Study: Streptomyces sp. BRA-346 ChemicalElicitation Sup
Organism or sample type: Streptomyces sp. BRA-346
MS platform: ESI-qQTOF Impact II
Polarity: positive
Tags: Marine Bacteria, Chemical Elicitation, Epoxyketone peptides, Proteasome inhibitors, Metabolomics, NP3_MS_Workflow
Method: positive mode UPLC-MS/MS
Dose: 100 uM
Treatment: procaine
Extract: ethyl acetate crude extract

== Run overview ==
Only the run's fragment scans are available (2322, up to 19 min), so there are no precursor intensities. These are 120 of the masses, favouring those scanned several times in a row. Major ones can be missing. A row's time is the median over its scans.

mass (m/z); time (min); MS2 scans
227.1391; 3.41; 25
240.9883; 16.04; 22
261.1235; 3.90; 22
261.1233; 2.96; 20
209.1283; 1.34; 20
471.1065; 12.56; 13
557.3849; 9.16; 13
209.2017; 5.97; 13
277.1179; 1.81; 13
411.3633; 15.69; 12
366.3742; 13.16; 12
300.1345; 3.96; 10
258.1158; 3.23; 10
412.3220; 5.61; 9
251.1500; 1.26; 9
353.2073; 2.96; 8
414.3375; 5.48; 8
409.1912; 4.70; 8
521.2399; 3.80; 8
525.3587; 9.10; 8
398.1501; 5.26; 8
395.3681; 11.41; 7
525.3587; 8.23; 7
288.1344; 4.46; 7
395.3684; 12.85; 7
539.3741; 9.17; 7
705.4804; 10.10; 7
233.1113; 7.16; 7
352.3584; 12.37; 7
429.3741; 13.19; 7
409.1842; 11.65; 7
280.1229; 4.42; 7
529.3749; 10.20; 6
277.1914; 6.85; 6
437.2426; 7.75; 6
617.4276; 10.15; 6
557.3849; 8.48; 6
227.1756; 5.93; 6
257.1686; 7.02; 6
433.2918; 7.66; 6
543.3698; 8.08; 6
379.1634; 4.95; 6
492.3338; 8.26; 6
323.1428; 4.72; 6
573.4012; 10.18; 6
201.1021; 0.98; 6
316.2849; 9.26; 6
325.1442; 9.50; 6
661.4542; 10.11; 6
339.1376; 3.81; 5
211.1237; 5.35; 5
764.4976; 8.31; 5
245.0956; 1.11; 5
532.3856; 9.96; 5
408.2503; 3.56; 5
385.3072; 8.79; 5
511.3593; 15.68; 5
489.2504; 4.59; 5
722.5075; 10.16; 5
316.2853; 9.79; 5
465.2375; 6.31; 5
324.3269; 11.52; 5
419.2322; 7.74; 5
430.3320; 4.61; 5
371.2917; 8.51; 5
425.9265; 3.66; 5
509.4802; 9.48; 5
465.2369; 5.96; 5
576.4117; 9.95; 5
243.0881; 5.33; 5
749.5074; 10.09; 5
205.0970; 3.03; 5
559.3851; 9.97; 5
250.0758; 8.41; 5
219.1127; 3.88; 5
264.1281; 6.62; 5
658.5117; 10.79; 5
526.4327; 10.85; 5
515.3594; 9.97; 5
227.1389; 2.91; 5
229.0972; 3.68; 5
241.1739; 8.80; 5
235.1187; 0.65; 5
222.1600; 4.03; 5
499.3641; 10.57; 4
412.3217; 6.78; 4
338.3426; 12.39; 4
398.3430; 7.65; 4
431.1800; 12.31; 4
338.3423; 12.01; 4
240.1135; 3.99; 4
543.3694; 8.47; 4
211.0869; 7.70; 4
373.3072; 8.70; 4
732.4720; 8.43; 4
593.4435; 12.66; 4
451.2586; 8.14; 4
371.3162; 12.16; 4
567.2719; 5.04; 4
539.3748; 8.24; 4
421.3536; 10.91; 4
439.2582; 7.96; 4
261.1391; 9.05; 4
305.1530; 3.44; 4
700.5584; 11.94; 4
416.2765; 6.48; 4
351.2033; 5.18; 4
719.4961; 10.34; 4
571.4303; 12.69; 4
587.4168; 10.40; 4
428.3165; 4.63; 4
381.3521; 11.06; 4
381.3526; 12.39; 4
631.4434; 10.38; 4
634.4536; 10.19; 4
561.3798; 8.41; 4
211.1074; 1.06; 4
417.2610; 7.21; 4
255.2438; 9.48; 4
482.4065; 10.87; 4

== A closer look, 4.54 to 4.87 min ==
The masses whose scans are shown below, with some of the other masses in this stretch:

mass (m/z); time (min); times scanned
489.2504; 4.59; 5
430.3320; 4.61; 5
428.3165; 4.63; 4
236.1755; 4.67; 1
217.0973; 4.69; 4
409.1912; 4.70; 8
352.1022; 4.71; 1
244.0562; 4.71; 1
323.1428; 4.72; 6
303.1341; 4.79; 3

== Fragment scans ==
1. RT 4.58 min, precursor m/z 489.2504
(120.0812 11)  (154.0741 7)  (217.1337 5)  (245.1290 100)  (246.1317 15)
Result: Ion formula C28H33N4O4+; adduct and structure open. Confidence 1.00.
Fragment ions:
120.0812 C8H10N+
245.1290 C14H17N2O2+

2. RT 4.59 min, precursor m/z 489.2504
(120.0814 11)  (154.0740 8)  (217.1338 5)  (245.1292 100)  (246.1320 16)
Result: Ion formula C28H33N4O4+; adduct and structure open. Confidence 1.00.
Fragment ions:
120.0814 C8H10N+
217.1338 C13H17N2O+
245.1292 C14H17N2O2+

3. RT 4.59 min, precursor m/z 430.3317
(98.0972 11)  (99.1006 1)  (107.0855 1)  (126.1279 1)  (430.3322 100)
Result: Ion formula C27H44NO3+; adduct and structure open. Confidence 0.98. Class: Steroids and steroid derivatives.
Fragment ions:
98.0972 C6H12N+
107.0855 C8H11+
126.1279 C8H16N+
430.3322 precursor

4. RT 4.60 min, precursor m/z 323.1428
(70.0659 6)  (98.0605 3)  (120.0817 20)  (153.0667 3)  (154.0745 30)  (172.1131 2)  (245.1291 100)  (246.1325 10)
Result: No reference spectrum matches. Candidate ion formulas, none certain: C16H23N2O3S+, score 0.87. The first would be C16H22N2O3S as [M+H]+. Under C16H23N2O3S+: fragment formulas: 245.1291 C14H17N2O2+, 120.0817 C8H10N+, 70.0659 C4H8N+.

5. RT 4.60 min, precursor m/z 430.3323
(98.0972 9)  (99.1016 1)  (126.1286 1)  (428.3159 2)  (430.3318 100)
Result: C27H44NO3+; most likely C27H43NO3 as [M+H]+. No structure assigned. Confidence 0.94.
Fragment ions:
98.0972 C6H12N+
126.1286 C8H16N+
430.3318 precursor

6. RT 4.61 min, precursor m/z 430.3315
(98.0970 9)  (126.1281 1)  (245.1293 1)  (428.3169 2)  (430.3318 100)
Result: C27H44NO3+; most likely C27H43NO3 as [M+H]+. No structure assigned. Confidence 0.94.
Fragment ions:
98.0970 C6H12N+
126.1281 C8H16N+
430.3318 precursor

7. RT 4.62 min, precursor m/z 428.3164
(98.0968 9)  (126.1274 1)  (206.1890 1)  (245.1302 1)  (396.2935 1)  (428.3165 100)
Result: C27H42NO3+; most likely C27H41NO3 as [M+H]+. No structure assigned. Confidence 0.87.
Fragment ions:
98.0968 C6H12N+
396.2935 C26H38NO2+ loss of CH4O
428.3165 precursor
Chance of each structure for C27H41NO3 [M+H]+:
12% Peimisine, CC1=C2CC3C(CC(=O)C4CC(O)CCC43C)C2CCC12OC1CC(C)CNC1C2C
5% CC1CCC2C(C)C3CCC4(O)C(CC5C4CC(=O)C4CC(=O)CCC45C)C3CN2C1
83% something else

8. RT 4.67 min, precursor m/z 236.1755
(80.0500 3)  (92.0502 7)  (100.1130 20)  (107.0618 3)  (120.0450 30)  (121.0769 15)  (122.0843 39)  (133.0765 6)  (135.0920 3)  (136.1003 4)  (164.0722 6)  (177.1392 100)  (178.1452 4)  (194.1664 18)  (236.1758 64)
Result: Tentative composition C13H22N3O+. Confidence 0.68.
Fragment ions:
92.0502 C6H6N+ loss of C7H16N2O
100.1130 C6H14N+ loss of C7H8N2O
120.0450 C7H6NO+ loss of C6H16N2
121.0769 C7H9N2+ loss of C6H13NO
122.0843 C7H10N2+•
133.0765 C8H9N2+ loss of C5H13NO
177.1392 C11H17N2+ loss of C2H5NO
194.1664 C11H20N3+ loss of C2H2O
236.1758 precursor

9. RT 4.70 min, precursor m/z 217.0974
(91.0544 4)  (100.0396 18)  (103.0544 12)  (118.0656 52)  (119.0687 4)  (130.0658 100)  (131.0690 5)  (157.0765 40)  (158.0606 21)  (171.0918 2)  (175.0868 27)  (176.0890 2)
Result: Ion formula C12H13N2O2+; adduct and structure open. Confidence 1.00.
Fragment ions:
100.0396 C4H6NO2+ loss of C8H7N
103.0544 C8H7+ loss of C4H6N2O2
118.0656 C8H8N+ loss of C4H5NO2
130.0658 C9H8N+ loss of C3H5NO2
157.0765 C10H9N2+ loss of C2H4O2
158.0606 C10H8NO+ loss of C2H5NO
175.0868 C10H11N2O+ loss of C2H2O

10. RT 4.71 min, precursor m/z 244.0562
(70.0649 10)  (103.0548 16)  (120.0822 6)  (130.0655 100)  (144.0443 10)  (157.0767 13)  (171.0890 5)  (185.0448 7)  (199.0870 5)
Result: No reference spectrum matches. Candidate ion formulas, none certain: C11H15ClNOS+, score 0.18. By mass alone: 157.0767 C10H9N2+, 130.0655 C9H8N+, 103.0548 C8H7+, 70.0649 C4H8N+. Often a marker: 130.0655 (indole methylene); isomers are possible.

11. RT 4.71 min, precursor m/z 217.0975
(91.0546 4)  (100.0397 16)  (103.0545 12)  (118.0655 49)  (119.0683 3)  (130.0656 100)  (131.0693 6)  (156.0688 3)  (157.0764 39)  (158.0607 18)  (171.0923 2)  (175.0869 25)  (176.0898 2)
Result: Likely N-Acetyl-beta-oxotryptamine, CC(=O)NCC(=O)c1c[nH]c2ccccc12 (C12H12N2O2, [M+H]+). Confidence 0.71.
Fragment ions:
100.0397 C4H6NO2+ (*C(=O)CNC(C)=O)
103.0545 C8H7+ loss of C4H6N2O2
118.0655 C8H8N+ (*c1c[nH]c2ccccc12)
130.0656 C9H8N+ indolylmethyl (quinolinium)
157.0764 C10H9N2+ loss of C2H4O2
158.0607 C10H8NO+ (*CC(=O)c1c[nH]c2ccccc12)
175.0869 C10H11N2O+ loss of C2H2O
Chance of each structure for C12H12N2O2 [M+H]+:
71% N-Acetyl-beta-oxotryptamine, CC(=O)NCC(=O)c1c[nH]c2ccccc12
4% N-[(1S)-1-(1H-indol-3-yl)-2-oxoethyl]acetamide, CC(=O)NC(C=O)c1c[nH]c2ccccc12
25% something else

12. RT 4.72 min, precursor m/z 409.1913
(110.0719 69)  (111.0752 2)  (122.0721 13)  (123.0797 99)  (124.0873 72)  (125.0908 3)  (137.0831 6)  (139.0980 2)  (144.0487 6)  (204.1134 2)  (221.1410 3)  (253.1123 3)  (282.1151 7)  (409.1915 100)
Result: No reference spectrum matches. Candidate ion formulas, none certain: C19H29N4O4S+, score 0.22. By mass alone: 137.0831 C6H9N4+, 124.0873 C6H10N3+, 122.0721 C6H8N3+, 110.0719 C5H8N3+. Often a marker: 110.0719 (histidine immonium); isomers are possible.

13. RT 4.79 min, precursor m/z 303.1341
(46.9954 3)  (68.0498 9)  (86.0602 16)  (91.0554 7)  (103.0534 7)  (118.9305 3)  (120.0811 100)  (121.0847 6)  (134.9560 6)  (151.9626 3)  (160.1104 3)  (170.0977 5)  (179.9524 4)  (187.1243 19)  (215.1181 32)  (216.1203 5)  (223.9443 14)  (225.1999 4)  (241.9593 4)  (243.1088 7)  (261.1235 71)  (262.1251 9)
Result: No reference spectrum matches. No formula scored well. Neutral losses: C2H2O to 261.1235. By mass alone: 120.0811 C8H10N+, 86.0602 C4H8NO+, 68.0498 C4H6N+. Often a marker: 120.0811 (phenylalanine immonium); isomers are possible.

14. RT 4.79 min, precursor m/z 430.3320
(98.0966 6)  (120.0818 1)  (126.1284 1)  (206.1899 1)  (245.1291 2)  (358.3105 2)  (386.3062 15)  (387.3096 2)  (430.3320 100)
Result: Ion formula C27H44NO3+; adduct and structure open. Confidence 0.98.
Fragment ions:
98.0966 C6H12N+
120.0818 C8H10N+
126.1284 C8H16N+
386.3062 C25H40NO2+ loss of C2H4O
430.3320 precursor

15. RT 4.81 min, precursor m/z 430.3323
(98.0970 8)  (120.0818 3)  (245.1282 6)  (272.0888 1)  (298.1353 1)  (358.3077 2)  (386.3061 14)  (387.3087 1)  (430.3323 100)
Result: Ion formula C27H44NO3+; adduct and structure open. Confidence 0.98.
Fragment ions:
98.0970 C6H12N+
120.0818 C8H10N+
386.3061 C25H40NO2+ loss of C2H4O
430.3323 precursor

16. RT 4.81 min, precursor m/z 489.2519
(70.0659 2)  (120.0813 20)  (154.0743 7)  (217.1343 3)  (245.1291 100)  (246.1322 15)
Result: Ion formula C28H33N4O4+; adduct and structure open. Confidence 1.00. Class: Carboxylic acids and derivatives.
Fragment ions:
120.0813 C8H10N+
245.1291 C14H17N2O2+

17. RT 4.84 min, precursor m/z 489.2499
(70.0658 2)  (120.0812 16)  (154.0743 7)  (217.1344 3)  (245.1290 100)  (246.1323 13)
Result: Ion formula C28H33N4O4+; adduct and structure open. Confidence 1.00.
Fragment ions:
120.0812 C8H10N+
245.1290 C14H17N2O2+

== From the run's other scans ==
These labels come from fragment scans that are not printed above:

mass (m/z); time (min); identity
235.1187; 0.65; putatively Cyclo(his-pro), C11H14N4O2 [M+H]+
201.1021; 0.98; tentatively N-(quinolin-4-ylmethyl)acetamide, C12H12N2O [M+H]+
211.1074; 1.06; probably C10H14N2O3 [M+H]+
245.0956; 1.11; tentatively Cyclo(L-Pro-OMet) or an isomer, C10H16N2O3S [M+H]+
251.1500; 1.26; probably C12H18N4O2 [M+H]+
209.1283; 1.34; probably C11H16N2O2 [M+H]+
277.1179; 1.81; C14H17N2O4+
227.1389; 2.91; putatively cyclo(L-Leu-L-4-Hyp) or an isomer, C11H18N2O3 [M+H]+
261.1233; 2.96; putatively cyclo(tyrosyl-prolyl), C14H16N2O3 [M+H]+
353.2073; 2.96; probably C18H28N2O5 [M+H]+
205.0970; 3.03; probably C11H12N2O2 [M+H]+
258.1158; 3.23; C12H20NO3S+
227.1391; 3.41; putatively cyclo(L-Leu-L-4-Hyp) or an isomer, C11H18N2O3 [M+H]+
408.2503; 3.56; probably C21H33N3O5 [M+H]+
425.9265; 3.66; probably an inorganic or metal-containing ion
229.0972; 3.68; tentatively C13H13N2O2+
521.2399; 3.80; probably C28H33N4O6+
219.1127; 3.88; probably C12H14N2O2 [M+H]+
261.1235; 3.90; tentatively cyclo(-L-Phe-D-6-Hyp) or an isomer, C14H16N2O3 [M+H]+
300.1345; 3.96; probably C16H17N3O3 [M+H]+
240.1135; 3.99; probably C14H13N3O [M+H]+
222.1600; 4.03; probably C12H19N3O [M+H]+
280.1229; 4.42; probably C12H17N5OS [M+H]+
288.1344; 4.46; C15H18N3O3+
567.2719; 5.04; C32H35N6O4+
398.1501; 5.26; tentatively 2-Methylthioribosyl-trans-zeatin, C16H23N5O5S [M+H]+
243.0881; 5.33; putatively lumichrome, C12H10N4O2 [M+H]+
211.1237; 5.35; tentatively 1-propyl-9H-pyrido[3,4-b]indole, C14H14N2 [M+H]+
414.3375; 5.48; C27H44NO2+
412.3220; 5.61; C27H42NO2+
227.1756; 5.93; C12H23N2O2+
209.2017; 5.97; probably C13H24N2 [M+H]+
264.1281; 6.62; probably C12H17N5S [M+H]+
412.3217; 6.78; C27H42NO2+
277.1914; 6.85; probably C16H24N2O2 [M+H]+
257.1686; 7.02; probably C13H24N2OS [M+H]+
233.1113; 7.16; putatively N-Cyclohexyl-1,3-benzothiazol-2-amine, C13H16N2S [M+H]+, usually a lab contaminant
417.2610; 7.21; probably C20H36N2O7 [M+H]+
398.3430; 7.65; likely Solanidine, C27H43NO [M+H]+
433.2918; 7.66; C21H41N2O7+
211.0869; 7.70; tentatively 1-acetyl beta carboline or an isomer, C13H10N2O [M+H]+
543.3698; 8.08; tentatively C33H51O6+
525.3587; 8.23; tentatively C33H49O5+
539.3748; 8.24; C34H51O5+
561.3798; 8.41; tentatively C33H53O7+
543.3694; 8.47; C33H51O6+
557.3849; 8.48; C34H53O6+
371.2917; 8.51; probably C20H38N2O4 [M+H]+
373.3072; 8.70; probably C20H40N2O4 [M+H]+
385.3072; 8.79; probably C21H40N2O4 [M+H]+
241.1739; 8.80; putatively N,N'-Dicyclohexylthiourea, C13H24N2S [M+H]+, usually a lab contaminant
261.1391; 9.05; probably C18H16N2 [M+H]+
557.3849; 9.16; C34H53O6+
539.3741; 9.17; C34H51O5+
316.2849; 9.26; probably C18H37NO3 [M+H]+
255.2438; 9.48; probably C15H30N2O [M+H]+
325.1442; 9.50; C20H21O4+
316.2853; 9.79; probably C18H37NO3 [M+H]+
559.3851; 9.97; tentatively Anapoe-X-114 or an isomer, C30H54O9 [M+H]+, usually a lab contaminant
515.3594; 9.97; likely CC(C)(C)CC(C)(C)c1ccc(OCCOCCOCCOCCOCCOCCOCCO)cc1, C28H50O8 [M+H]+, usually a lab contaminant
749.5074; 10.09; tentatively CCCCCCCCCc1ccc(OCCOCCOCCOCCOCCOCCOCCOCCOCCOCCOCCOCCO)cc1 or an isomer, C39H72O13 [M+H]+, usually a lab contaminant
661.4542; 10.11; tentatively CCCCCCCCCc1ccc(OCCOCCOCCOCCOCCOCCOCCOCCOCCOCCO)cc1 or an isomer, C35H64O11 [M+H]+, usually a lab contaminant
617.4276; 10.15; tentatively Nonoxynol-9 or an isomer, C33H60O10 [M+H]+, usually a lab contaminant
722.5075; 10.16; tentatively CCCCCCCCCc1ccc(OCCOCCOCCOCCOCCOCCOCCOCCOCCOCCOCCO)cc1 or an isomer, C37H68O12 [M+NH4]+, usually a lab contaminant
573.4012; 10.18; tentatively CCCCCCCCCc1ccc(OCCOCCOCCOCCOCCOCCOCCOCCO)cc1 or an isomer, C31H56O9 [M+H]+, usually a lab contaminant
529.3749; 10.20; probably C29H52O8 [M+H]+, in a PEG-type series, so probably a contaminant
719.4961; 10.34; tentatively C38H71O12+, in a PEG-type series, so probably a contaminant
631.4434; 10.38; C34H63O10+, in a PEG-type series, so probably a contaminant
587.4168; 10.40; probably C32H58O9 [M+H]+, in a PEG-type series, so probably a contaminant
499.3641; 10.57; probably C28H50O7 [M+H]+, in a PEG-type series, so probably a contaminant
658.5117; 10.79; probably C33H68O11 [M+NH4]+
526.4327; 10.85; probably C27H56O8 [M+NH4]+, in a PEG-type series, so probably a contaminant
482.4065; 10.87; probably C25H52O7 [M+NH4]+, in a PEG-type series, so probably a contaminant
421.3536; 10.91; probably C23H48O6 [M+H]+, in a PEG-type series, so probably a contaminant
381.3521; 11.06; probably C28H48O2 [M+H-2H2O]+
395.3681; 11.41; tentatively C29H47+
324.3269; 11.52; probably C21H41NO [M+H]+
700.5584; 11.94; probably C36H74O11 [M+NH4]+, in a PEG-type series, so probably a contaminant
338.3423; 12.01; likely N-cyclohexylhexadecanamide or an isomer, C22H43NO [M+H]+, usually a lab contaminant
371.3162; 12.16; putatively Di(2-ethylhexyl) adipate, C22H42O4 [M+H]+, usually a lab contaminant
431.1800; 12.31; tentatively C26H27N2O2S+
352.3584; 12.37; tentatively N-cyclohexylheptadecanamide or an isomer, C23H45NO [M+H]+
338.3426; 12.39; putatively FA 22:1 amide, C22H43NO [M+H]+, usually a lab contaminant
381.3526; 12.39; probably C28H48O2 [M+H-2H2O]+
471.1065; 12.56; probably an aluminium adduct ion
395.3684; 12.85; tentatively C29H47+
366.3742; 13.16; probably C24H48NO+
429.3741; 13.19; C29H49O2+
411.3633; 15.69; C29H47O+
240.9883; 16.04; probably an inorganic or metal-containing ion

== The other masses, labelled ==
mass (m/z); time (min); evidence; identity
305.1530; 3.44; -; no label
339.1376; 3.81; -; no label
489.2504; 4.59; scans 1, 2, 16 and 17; C28H33N4O4+
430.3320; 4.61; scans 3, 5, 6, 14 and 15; probably C27H43NO3 [M+H]+
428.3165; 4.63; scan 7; probably C27H41NO3 [M+H]+
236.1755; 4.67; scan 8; tentatively C13H22N3O+
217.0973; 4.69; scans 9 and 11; likely N-Acetyl-beta-oxotryptamine, C12H12N2O2 [M+H]+
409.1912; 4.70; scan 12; no label
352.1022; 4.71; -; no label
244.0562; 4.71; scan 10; no label
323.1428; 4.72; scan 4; no label
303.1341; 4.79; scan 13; no label
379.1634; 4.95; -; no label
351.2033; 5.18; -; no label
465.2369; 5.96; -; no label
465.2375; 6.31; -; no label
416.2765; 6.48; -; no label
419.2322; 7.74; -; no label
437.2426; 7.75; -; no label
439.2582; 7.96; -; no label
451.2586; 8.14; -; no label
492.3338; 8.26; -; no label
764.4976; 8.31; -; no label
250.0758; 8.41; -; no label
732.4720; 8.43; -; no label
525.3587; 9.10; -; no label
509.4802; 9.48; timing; probably [2M+H]+ of the molecule that gives 255.2438 (C15H30N2O)
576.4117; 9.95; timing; probably [M+NH4]+ of the molecule that gives 559.3851 (tentatively Anapoe-X-114 or an isomer), usually a lab contaminant
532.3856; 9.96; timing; probably [M+NH4]+ of the molecule that gives 515.3594 (C28H50O8), usually a lab contaminant
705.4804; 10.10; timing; probably [M+H]+ of the molecule that gives 722.5075 (C37H68O12), usually a lab contaminant
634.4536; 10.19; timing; probably [M+NH4]+ of the molecule that gives 617.4276 (tentatively Nonoxynol-9 or an isomer), usually a lab contaminant
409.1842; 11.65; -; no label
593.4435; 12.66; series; probably an ethoxylated polymer, one of a series 44.026 Da apart in neutral mass
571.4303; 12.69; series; probably an ethoxylated polymer, one of a series 44.026 Da apart in neutral mass
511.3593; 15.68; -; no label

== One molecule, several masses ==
- At 9.48 min, 2 masses probably come from one molecule, C15H30N2O: 255.2438 [M+H]+ and 509.4802 [2M+H]+.
- At 9.97 min, 2 masses probably come from one molecule, tentatively Anapoe-X-114 or an isomer (C30H54O9), usually a lab contaminant: 559.3851 [M+H]+ and 576.4117 [M+NH4]+.
- At 9.97 min, 2 masses probably come from one molecule, likely CC(C)(C)CC(C)(C)c1ccc(OCCOCCOCCOCCOCCOCCOCCO)cc1 (C28H50O8), usually a lab contaminant: 515.3594 [M+H]+ and 532.3856 [M+NH4]+.
- At 10.15 min, 2 masses probably come from one molecule, tentatively Nonoxynol-9 or an isomer (C33H60O10), usually a lab contaminant: 617.4276 [M+H]+ and 634.4536 [M+NH4]+.
- At 10.16 min, 2 masses probably come from one molecule, tentatively CCCCCCCCCc1ccc(OCCOCCOCCOCCOCCOCCOCCOCCOCCOCCOCCO)cc1 or an isomer (C37H68O12), usually a lab contaminant: 722.5075 [M+NH4]+ and 705.4804 [M+H]+.